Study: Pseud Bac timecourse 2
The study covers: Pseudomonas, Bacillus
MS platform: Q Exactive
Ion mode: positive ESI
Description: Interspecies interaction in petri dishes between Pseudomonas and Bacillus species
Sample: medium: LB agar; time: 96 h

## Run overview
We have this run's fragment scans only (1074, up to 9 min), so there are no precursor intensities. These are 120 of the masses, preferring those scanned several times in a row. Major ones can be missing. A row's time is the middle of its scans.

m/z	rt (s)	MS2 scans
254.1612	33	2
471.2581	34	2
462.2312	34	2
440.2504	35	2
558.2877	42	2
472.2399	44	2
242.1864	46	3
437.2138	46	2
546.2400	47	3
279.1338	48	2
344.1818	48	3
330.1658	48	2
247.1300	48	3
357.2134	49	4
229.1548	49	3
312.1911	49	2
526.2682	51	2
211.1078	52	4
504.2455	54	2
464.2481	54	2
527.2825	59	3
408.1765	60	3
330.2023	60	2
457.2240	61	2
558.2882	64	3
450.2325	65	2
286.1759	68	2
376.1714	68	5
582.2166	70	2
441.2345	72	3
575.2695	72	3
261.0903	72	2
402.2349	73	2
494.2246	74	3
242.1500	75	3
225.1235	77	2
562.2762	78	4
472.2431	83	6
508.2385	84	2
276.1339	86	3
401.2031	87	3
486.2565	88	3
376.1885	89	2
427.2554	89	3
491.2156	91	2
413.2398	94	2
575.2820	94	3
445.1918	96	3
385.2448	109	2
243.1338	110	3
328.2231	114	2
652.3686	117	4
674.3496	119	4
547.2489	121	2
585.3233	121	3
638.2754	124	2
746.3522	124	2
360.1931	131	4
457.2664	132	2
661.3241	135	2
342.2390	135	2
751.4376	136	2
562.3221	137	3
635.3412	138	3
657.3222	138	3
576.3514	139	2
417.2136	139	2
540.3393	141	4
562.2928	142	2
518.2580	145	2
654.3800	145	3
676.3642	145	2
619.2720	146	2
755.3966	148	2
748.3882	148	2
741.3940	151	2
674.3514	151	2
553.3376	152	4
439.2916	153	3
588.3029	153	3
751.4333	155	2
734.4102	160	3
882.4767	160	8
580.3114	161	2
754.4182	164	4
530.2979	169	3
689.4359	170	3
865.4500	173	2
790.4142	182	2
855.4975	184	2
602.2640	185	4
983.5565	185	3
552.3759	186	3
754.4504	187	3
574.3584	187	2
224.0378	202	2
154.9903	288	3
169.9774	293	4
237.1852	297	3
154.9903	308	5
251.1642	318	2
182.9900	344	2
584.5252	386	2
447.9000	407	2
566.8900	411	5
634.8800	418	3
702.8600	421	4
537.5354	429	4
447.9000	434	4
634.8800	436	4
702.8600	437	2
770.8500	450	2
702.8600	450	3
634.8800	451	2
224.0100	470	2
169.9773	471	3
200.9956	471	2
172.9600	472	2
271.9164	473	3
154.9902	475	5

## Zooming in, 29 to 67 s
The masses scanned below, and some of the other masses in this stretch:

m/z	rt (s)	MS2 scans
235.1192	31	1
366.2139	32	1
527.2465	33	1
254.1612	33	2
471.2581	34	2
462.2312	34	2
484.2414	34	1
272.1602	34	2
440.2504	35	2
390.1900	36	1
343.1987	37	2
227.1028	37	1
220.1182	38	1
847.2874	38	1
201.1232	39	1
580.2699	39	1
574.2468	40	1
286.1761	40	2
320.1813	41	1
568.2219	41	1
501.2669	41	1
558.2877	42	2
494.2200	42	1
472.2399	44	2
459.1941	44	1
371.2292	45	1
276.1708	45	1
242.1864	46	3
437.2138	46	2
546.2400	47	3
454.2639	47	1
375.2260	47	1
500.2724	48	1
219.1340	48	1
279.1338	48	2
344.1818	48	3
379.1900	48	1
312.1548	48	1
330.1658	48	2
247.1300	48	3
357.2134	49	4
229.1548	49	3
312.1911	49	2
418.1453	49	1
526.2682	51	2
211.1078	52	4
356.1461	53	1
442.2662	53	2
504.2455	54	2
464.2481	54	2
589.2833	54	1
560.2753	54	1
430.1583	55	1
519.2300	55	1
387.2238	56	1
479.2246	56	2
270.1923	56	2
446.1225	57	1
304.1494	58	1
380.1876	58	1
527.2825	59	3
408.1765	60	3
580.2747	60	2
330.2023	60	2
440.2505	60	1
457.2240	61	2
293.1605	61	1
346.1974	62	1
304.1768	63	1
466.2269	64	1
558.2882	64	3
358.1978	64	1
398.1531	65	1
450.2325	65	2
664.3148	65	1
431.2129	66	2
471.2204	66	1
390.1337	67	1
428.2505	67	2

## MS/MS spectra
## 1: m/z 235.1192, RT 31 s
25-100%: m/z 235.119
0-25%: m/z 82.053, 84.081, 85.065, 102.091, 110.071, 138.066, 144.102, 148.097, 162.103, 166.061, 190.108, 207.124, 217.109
The ion is C11H15N4O2+. Likely class: Carboxylic acids and derivatives.
Peak assignments:
- 84.081 C5H10N+
- 85.065 C5H9O+
- 102.091 C5H12NO+
- 110.071 C5H8N3+
- 138.066 C6H8N3O+ (loss of C5H7NO)
- 162.103 C9H12N3+ (loss of C2H3NO2)
- 166.061 C7H8N3O2+ (loss of C4H7N)
- 207.124 C10H15N4O+ (loss of CO)
- 217.109 C11H13N4O+ (loss of H2O)
- 235.119 C11H15N4O2+ precursor

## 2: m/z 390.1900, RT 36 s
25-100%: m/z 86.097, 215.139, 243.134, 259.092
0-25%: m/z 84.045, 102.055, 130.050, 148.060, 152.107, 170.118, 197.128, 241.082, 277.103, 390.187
C16H28N3O8+; most likely C16H27N3O8 as [M+H]+. No structure assigned.
Chance of each structure for C16H27N3O8 [M+H]+:
- Ile-Glu-Glu, CCC(C)C(N)C(=O)NC(CCC(=O)O)C(=O)NC(CCC(=O)O)C(=O)O 9%
- Leu-Glu-Glu, CC(C)CC(N)C(=O)NC(CCC(=O)O)C(=O)NC(CCC(=O)O)C(=O)O 4%
- not listed 87%
Peak assignments:
- 84.045 C4H6NO+
- 86.097 C5H12N+
- 102.055 C4H8NO2+
- 130.050 C5H8NO3+
- 148.060 C5H10NO4+
- 197.128 C10H17N2O2+
- 215.139 C10H19N2O3+
- 241.082 C10H13N2O5+
- 243.134 C11H19N2O4+
- 259.092 C10H15N2O6+
- 277.103 C10H17N2O7+
- 390.187 C16H28N3O8+ precursor

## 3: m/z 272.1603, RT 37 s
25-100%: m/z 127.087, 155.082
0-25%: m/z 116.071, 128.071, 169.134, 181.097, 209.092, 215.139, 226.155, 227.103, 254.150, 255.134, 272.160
Likely Gly-Pro-Val, CC(C)C(NC(=O)C1CCCN1C(=O)CN)C(=O)O or a close isomer (C12H21N3O4, [M+H]+). Likely class: Polypeptides.
Peak assignments:
- 116.071 C5H10NO2+
- 127.087 C6H11N2O+
- 155.082 C7H11N2O2+
- 209.092 C10H13N2O3+
- 215.139 C10H19N2O3+ (loss of C2H3NO)
- 227.103 C10H15N2O4+ (loss of C2H7N)
- 255.134 C12H19N2O4+ (loss of NH3)
- 272.160 C12H22N3O4+ precursor

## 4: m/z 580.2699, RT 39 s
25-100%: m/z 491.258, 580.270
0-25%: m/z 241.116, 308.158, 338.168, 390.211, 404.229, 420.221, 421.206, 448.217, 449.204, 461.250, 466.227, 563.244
Tentatively CC(C)CC(NC(=O)C(N)CO)C(=O)N1CCCC1C(=O)NC(CCC(N)=O)C(=O)NC(CC(N)=O)C(=O)O or a related isomer (C23H39N7O9, [M+Na]+). Likely class: Polypeptides.
Chance of each structure for C23H39N7O9 [M+Na]+:
- CC(C)CC(NC(=O)C(N)CO)C(=O)N1CCCC1C(=O)NC(CCC(N)=O)C(=O)NC(CC(N)=O)C(=O)O 23%
- not listed 77%
Peak assignments:
- 241.116 C9H18N2NaO4+
- 449.204 C21H29N4O7+
- 491.258 C21H36N6NaO6+ (loss of C2H3NO3)
- 563.244 C23H36N6NaO9+ (loss of NH3)
- 580.270 C23H39N7NaO9+ precursor

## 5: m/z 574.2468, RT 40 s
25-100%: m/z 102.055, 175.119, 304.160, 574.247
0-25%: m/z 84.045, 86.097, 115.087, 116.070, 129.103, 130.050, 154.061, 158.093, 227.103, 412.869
By mass alone: 154.061 C6H8N3O2+, 130.050 C5H8NO3+, 129.103 C6H13N2O+, 116.070 C5H10NO2+, 115.087 C5H11N2O+, 102.055 C4H8NO2+, 86.097 C5H12N+, 84.045 C4H6NO+.

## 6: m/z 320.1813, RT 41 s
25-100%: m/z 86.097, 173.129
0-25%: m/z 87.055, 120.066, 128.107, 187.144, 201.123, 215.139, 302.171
C13H26N3O6+; most likely C13H25N3O6 as [M+H]+. No structure assigned. Likely class: Polypeptides.
Peak assignments:
- 86.097 C5H12N+
- 87.055 C3H7N2O+
- 120.066 C4H10NO3+
- 128.107 C7H14NO+
- 173.129 C8H17N2O2+
- 201.123 C9H17N2O3+
- 215.139 C10H19N2O3+
- 302.171 C13H24N3O5+ (loss of H2O)

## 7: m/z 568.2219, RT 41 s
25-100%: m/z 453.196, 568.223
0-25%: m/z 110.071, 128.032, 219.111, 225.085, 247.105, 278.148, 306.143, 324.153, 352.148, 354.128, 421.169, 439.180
C22H35N5NaO11+; most likely C22H35N5O11 as [M+Na]+. No structure assigned. Likely class: Polypeptides.
Chance of each structure for C22H35N5O11 [M+Na]+:
- CC(C)C(NC(=O)C(N)CC(=O)O)C(=O)N1CCCC1C(=O)NC(CO)C(=O)NC(CCC(=O)O)C(=O)O (in silico) 12%
- not listed 88%
Peak assignments:
- 110.071 C5H8N3+
- 128.032 C3H7NNaO3+
- 219.111 C10H16N2NaO2+
- 225.085 C8H14N2NaO4+
- 247.105 C11H16N2NaO3+
- 278.148 C12H21N3NaO3+
- 306.143 C13H21N3NaO4+
- 439.180 C17H28N4NaO8+
- 453.196 C18H30N4NaO8+
- 568.223 C22H35N5NaO11+ precursor

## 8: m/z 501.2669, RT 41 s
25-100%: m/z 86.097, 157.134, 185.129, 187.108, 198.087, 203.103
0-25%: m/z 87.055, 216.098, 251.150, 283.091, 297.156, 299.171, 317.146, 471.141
C21H37N6O8+; most likely C21H36N6O8 as [M+H]+. No structure assigned. Likely class: Polypeptides. A better scan would help confirm this.
Peak assignments:
- 86.097 C5H12N+
- 87.055 C3H7N2O+
- 157.134 C8H17N2O+
- 185.129 C9H17N2O2+
- 187.108 C8H15N2O3+
- 198.087 C8H12N3O3+
- 203.103 C8H15N2O4+
- 216.098 C8H14N3O4+
- 283.091 C10H13N5O5+•
- 317.146 C12H21N4O6+

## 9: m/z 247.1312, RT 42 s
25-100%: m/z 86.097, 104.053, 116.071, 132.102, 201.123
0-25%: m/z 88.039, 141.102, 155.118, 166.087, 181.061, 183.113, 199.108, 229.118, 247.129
By mass alone: 155.118 C8H15N2O+, 141.102 C7H13N2O+, 86.097 C5H12N+.

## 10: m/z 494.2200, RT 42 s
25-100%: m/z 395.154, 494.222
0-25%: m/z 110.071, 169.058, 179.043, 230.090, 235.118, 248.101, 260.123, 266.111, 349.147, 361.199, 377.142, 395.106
C20H33N5NaO8+; most likely C20H33N5O8 as [M+Na]+. No structure assigned. This ion alone may not settle the call.
Peak assignments:
- 110.071 C5H8N3+
- 169.058 C5H10N2NaO3+
- 179.043 C6H8N2NaO3+
- 230.090 C10H13N3NaO2+
- 248.101 C10H15N3NaO3+
- 349.147 C14H22N4NaO5+
- 377.142 C15H22N4NaO6+
- 395.154 C15H24N4NaO7+ (loss of C5H9NO)
- 494.222 C20H33N5NaO8+ precursor

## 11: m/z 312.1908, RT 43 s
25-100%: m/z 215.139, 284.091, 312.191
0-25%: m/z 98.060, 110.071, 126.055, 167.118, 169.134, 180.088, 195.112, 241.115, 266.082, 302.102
Likely Pro-Pro-Val, CC(C)C(NC(=O)C1CCCN1C(=O)C1CCCN1)C(=O)O or a close isomer (C15H25N3O4, [M+H]+). Likely class: Polypeptides.
Peak assignments:
- 98.060 C5H8NO+
- 126.055 C6H8NO2+
- 195.112 C10H15N2O2+
- 215.139 C10H19N2O3+ (loss of C5H7NO)
- 312.191 C15H26N3O4+ precursor

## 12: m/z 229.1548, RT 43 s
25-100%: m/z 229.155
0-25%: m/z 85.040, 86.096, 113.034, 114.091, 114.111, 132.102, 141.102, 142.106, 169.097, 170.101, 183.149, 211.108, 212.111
Tentative composition C11H21N2O3+.

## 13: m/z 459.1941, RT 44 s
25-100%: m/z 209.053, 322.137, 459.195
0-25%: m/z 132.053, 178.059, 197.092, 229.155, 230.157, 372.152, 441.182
Tentative composition C19H28N6NaO6+. This ion alone may not settle the call.
Peak assignments:
- 178.059 C6H9N3NaO2+
- 209.053 C7H10N2NaO4+
- 322.137 C13H21N3NaO5+
- 459.195 C19H28N6NaO6+ precursor

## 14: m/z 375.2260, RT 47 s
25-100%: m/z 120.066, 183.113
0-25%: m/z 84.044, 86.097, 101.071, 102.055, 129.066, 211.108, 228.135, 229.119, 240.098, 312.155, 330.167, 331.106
Tentative composition C16H31N4O6+. This ion alone may not settle the call.
Peak assignments:
- 84.044 C4H6NO+
- 86.097 C5H12N+
- 101.071 C4H9N2O+
- 102.055 C4H8NO2+
- 120.066 C4H10NO3+
- 129.066 C5H9N2O2+
- 183.113 C9H15N2O2+
- 211.108 C10H15N2O3+
- 228.135 C10H18N3O3+
- 229.119 C10H17N2O4+
- 312.155 C14H22N3O5+
- 330.167 C14H24N3O6+ (loss of C2H7N)

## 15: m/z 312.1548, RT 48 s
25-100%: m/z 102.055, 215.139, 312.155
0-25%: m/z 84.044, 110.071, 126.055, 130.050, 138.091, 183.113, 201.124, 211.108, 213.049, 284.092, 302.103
Tentative composition C14H22N3O5+. This ion alone may not settle the call.
Peak assignments:
- 84.044 C4H6NO+
- 102.055 C4H8NO2+
- 110.071 C5H8N3+
- 126.055 C6H8NO2+
- 130.050 C5H8NO3+
- 138.091 C8H12NO+
- 183.113 C9H15N2O2+
- 201.124 C9H17N2O3+
- 211.108 C10H15N2O3+
- 215.139 C10H19N2O3+ (loss of C4H3NO2)
- 312.155 C14H22N3O5+ precursor

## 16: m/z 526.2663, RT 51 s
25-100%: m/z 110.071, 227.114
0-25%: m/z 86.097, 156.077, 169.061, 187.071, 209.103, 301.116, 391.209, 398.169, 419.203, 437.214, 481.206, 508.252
By mass alone: 169.061 C7H9N2O3+, 110.071 C5H8N3+, 86.097 C5H12N+.

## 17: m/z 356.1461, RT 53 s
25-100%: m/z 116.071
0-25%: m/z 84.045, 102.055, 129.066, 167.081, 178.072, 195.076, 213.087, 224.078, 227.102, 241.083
Candidate ion formulas, none certain: C15H22N3O7+, score 0.27. By mass alone: 116.071 C5H10NO2+, 84.045 C4H6NO+.

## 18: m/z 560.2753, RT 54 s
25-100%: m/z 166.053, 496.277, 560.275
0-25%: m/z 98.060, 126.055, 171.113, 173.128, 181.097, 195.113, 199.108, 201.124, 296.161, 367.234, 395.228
By mass alone: 171.113 C8H15N2O2+, 126.055 C6H8NO2+, 98.060 C5H8NO+.

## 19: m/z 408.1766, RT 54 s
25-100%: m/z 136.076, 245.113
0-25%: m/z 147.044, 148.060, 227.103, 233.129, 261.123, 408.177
Likely Tyr-Pro-Glu, NC(Cc1ccc(O)cc1)C(=O)N1CCCC1C(=O)NC(CCC(=O)O)C(=O)O or a close isomer (C19H25N3O7, [M+H]+). Likely class: Polypeptides.
Peak assignments:
- 136.076 C8H10NO+
- 148.060 C5H10NO4+
- 233.129 C13H17N2O2+
- 245.113 C10H17N2O5+
- 261.123 C14H17N2O3+
- 408.177 C19H26N3O7+ precursor

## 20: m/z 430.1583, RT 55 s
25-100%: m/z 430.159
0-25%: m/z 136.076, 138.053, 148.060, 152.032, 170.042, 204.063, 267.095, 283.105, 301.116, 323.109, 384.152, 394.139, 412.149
Comes out with scan 19, and together they fit one molecule, C19H25N3O7, as [M+H]+ there and [M+Na]+ here. Likely Tyr-Pro-Glu, NC(Cc1ccc(O)cc1)C(=O)N1CCCC1C(=O)NC(CCC(=O)O)C(=O)O or a close isomer (C19H25N3O7, [M+Na]+).
Peak assignments:
- 136.076 C8H10NO+
- 138.053 C5H9NNaO2+
- 148.060 C5H10NO4+
- 152.032 C5H7NNaO3+
- 170.042 C5H9NNaO4+
- 204.063 C9H11NNaO3+
- 267.095 C10H16N2NaO5+
- 283.105 C14H16N2NaO3+
- 301.116 C14H18N2NaO4+
- 384.152 C18H23N3NaO5+ (loss of CH2O2)
- 412.149 C19H23N3NaO6+ (loss of H2O)
- 430.159 C19H25N3NaO7+ precursor

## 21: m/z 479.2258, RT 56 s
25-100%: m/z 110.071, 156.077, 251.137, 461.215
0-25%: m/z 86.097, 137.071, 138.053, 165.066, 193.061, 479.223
Candidate ion formulas, none certain: C24H30F3N4O3+, score 0.16. Neutral losses: H2O to 461.215. By mass alone: 137.071 C7H9N2O+, 110.071 C5H8N3+.

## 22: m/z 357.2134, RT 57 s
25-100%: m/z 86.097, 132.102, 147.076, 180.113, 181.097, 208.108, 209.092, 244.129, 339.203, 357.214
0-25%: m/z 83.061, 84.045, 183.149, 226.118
Tentatively Ile-Pro-Gln, CCC(C)C(N)C(=O)N1CCCC1C(=O)NC(CCC(N)=O)C(=O)O or a related isomer (C16H28N4O5, [M+H]+).
Chance of each structure for C16H28N4O5 [M+H]+:
- Ile-Pro-Gln, CCC(C)C(N)C(=O)N1CCCC1C(=O)NC(CCC(N)=O)C(=O)O 12%
- Leu-Pro-Gln, CC(C)CC(N)C(=O)N1CCCC1C(=O)NC(CCC(N)=O)C(=O)O 12%
- not listed 76%
Peak assignments:
- 83.061 C4H7N2+
- 84.045 C4H6NO+
- 86.097 C5H12N+
- 132.102 C6H14NO2+
- 147.076 C5H11N2O3+
- 180.113 C9H14N3O+
- 181.097 C9H13N2O2+
- 183.149 C10H19N2O+
- 208.108 C10H14N3O2+
- 209.092 C10H13N2O3+
- 226.118 C10H16N3O3+
- 244.129 C10H18N3O4+
- 339.203 C16H27N4O4+ (loss of H2O)
- 357.214 C16H29N4O5+ precursor

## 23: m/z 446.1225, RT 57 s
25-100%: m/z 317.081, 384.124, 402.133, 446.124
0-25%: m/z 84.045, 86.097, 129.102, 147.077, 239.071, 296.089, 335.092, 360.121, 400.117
Candidate ion formulas, none certain: C17H24N3O9S+, score 0.86. Top candidate: [M+H]+ of C17H23N3O9S. If C17H24N3O9S+: peaks explained: 402.133 C16H24N3O7S+, 400.117 C16H22N3O7S+, 384.124 C16H22N3O6S+, 360.121 C14H22N3O6S+, 335.092 C12H19N2O7S+, 317.081 C12H17N2O6S+, 296.089 C12H14N3O6+, 147.077 C5H11N2O3+, 129.102 C6H13N2O+, 86.097 C5H12N+, 84.045 C4H6NO+. Neutral losses: CO2 to 402.133, C5H7NO3 to 317.081.

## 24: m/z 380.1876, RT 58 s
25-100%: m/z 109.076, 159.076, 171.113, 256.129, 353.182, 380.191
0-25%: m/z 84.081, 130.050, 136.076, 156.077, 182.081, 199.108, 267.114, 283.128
By mass alone: 171.113 C8H15N2O2+, 159.076 C6H11N2O3+, 156.077 C6H10N3O2+, 136.076 C8H10NO+, 130.050 C5H8NO3+, 109.076 C6H9N2+, 84.081 C5H10N+.

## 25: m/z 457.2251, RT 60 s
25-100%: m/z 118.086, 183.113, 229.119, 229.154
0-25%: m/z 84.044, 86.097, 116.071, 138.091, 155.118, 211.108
The ion at 229.119 would be the monomer if this is a proton-bound dimer. Candidate ion formulas, none certain: C24H30FN4O4+, score 0.21. By mass alone: 118.086 C5H12NO2+, 116.071 C5H10NO2+, 86.097 C5H12N+, 84.044 C4H6NO+.

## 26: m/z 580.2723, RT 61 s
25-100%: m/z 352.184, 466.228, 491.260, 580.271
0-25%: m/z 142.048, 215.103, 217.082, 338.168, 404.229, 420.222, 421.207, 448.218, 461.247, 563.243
C23H39N7NaO9+; most likely C23H39N7O9 as [M+Na]+. No structure assigned. Likely class: Polypeptides.
Peak assignments:
- 217.082 C8H13N2O5+
- 563.243 C23H36N6NaO9+ (loss of NH3)
- 580.271 C23H39N7NaO9+ precursor

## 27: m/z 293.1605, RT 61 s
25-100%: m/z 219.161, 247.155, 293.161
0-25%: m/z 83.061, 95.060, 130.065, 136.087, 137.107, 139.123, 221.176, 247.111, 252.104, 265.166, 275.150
The ion is C14H21N4O3+. Likely class: Carboxylic acids and derivatives. A better scan would help confirm this.
Peak assignments:
- 83.061 C4H7N2+
- 95.060 C5H7N2+
- 130.065 C9H8N+
- 136.087 C7H10N3+
- 137.107 C8H13N2+
- 139.123 C8H15N2+
- 219.161 C12H19N4+ (loss of C2H2O3)
- 221.176 C12H21N4+ (loss of C2O3)
- 247.155 C13H19N4O+ (loss of CH2O2)
- 265.166 C13H21N4O2+ (loss of CO)
- 275.150 C14H19N4O2+ (loss of H2O)
- 293.161 C14H21N4O3+ precursor

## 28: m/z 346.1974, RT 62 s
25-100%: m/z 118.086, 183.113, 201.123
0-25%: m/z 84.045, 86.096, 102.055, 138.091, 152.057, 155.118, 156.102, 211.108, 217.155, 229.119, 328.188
Tentatively Glu-Val-Val, CC(C)C(NC(=O)C(NC(=O)C(N)CCC(=O)O)C(C)C)C(=O)O or a related isomer (C15H27N3O6, [M+H]+). Likely class: Polypeptides.
Chance of each structure for C15H27N3O6 [M+H]+:
- Glu-Val-Val, CC(C)C(NC(=O)C(NC(=O)C(N)CCC(=O)O)C(C)C)C(=O)O 49%
- not listed 51%
Peak assignments:
- 84.045 C4H6NO+
- 86.096 C5H12N+
- 102.055 C4H8NO2+
- 118.086 C5H12NO2+
- 138.091 C8H12NO+
- 155.118 C8H15N2O+
- 156.102 C8H14NO2+
- 183.113 C9H15N2O2+
- 201.123 C9H17N2O3+
- 211.108 C10H15N2O3+
- 229.119 C10H17N2O4+

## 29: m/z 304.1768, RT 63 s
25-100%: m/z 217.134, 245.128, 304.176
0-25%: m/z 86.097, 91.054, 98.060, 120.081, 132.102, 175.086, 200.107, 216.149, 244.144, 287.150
Likely N=C(N)NCCCC1NC(=O)C(Cc2ccccc2)NC1=O or a close isomer (C15H21N5O2, [M+H]+). Likely class: Carboxylic acids and derivatives.
Peak assignments:
- 98.060 C5H8NO+
- 120.081 C8H10N+
- 200.107 C13H14NO+
- 217.134 C13H17N2O+ (loss of C2H5N3O)
- 244.144 C14H18N3O+ (loss of CH4N2O)
- 245.128 C14H17N2O2+ (loss of CH5N3)
- 287.150 C15H19N4O2+ (loss of NH3)
- 304.176 C15H22N5O2+ precursor

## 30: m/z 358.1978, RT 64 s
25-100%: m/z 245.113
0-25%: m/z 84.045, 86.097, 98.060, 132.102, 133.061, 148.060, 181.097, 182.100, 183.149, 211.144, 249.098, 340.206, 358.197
Tentatively Ile-Pro-Glu, CCC(C)C(N)C(=O)N1CCCC1C(=O)NC(CCC(=O)O)C(=O)O or a related isomer (C16H27N3O6, [M+H]+).
Chance of each structure for C16H27N3O6 [M+H]+:
- Ile-Pro-Glu, CCC(C)C(N)C(=O)N1CCCC1C(=O)NC(CCC(=O)O)C(=O)O 19%
- Leu-Pro-Glu, CC(C)CC(N)C(=O)N1CCCC1C(=O)NC(CCC(=O)O)C(=O)O 16%
- not listed 65%
Peak assignments:
- 86.097 C5H12N+
- 132.102 C6H14NO2+
- 133.061 C4H9N2O3+
- 183.149 C10H19N2O+
- 211.144 C11H19N2O2+
- 245.113 C10H17N2O5+
- 358.197 C16H28N3O6+ precursor

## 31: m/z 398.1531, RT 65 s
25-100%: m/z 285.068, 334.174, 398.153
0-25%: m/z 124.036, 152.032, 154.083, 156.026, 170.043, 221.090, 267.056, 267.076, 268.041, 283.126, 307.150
The ion is C15H25N3NaO8+.

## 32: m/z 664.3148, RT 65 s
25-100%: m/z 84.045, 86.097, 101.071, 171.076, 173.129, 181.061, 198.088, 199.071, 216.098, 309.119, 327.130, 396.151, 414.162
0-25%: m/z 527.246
By mass alone: 173.129 C8H17N2O2+, 171.076 C7H11N2O3+, 101.071 C4H9N2O+, 86.097 C5H12N+, 84.045 C4H6NO+.

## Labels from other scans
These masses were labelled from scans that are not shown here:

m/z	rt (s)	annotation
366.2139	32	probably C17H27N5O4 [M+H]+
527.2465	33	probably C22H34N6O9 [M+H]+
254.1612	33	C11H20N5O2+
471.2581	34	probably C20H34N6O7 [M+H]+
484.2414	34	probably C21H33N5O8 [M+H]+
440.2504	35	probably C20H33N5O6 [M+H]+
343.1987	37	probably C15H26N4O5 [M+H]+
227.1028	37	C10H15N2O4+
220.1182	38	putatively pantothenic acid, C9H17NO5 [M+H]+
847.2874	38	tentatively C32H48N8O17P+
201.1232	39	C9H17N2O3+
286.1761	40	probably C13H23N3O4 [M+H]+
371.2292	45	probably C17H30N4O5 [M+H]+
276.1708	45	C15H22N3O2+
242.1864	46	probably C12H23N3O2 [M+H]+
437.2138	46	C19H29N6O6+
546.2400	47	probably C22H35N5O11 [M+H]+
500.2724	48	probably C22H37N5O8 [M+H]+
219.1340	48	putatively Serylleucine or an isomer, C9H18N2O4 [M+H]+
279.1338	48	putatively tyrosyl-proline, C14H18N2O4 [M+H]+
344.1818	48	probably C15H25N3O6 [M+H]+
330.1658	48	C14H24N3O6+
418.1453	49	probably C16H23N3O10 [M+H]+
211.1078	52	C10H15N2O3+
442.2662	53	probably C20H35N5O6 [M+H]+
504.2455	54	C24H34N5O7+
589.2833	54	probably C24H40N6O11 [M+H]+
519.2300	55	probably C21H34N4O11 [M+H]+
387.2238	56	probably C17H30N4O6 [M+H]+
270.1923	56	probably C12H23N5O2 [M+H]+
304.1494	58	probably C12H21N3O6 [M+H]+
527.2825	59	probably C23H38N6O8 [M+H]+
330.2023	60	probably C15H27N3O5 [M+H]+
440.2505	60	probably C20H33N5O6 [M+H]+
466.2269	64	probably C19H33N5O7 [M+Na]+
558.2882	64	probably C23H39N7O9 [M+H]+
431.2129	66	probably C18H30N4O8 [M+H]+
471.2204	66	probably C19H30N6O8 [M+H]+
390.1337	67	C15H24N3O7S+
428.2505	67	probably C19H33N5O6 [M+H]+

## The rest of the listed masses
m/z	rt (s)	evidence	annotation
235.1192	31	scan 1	C11H15N4O2+
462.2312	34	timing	probably [M+Na]+ of the molecule that gives 440.2504 (C20H33N5O6)
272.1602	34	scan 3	likely Gly-Pro-Val or an isomer, C12H21N3O4 [M+H]+
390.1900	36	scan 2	probably C16H27N3O8 [M+H]+
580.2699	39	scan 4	tentatively CC(C)CC(NC(=O)C(N)CO)C(=O)N1CCCC1C(=O)NC(CCC(N)=O)C(=O)NC(CC(N)=O)C(=O)O or an isomer, C23H39N7O9 [M+Na]+
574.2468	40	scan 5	not assigned
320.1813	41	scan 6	probably C13H25N3O6 [M+H]+
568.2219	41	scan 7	probably C22H35N5O11 [M+Na]+
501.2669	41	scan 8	probably C21H36N6O8 [M+H]+
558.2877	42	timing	probably [M+H]+ of the molecule that gives 580.2699 (C23H39N7O9)
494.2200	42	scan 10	probably C20H33N5O8 [M+Na]+
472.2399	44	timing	probably [M+H]+ of the molecule that gives 494.2200 (C20H33N5O8)
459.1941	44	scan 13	tentatively C19H28N6NaO6+
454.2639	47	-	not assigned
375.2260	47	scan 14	tentatively C16H31N4O6+
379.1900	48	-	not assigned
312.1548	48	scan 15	tentatively C14H22N3O5+
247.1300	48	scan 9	not assigned
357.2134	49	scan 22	tentatively Ile-Pro-Gln or an isomer, C16H28N4O5 [M+H]+
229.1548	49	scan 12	tentatively C11H21N2O3+
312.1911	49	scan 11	likely Pro-Pro-Val or an isomer, C15H25N3O4 [M+H]+
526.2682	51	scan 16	not assigned
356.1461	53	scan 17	not assigned
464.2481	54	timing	probably [M+Na]+ of the molecule that gives 442.2662 (C20H35N5O6)
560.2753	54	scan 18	not assigned
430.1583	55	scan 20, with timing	probably [M+Na]+ of the molecule that gives 408.1765 (likely Tyr-Pro-Glu or an isomer)
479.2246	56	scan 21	not assigned
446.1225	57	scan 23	not assigned
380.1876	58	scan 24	not assigned
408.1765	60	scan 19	likely Tyr-Pro-Glu or an isomer, C19H25N3O7 [M+H]+
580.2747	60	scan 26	probably C23H39N7O9 [M+Na]+
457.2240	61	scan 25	not assigned
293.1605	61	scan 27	probably C14H21N4O3+
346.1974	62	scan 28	tentatively Glu-Val-Val or an isomer, C15H27N3O6 [M+H]+
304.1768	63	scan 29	likely N=C(N)NCCCC1NC(=O)C(Cc2ccccc2)NC1=O or an isomer, C15H21N5O2 [M+H]+
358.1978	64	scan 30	tentatively Ile-Pro-Glu or an isomer, C16H27N3O6 [M+H]+
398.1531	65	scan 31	probably C15H25N3NaO8+
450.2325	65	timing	probably [M+Na]+ of the molecule that gives 428.2505 (C19H33N5O6)
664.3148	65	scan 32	not assigned

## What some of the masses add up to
- At 35 s, 2 masses probably come from one molecule, C20H33N5O6: 440.2504 [M+H]+ and 462.2312 [M+Na]+.
- At 39 s, 2 masses probably come from one molecule, tentatively CC(C)CC(NC(=O)C(N)CO)C(=O)N1CCCC1C(=O)NC(CCC(N)=O)C(=O)NC(CC(N)=O)C(=O)O or an isomer (C23H39N7O9): 580.2699 [M+Na]+ and 558.2877 [M+H]+.
- At 42 s, 2 masses probably come from one molecule, C20H33N5O8: 494.2200 [M+Na]+ and 472.2399 [M+H]+.
- At 53 s, 2 masses probably come from one molecule, C20H35N5O6: 442.2662 [M+H]+ and 464.2481 [M+Na]+.
- At 60 s, 2 masses probably come from one molecule, likely Tyr-Pro-Glu or an isomer (C19H25N3O7): 408.1765 [M+H]+ and 430.1583 [M+Na]+.
- At 67 s, 2 masses probably come from one molecule, C19H33N5O6: 428.2505 [M+H]+ and 450.2325 [M+Na]+.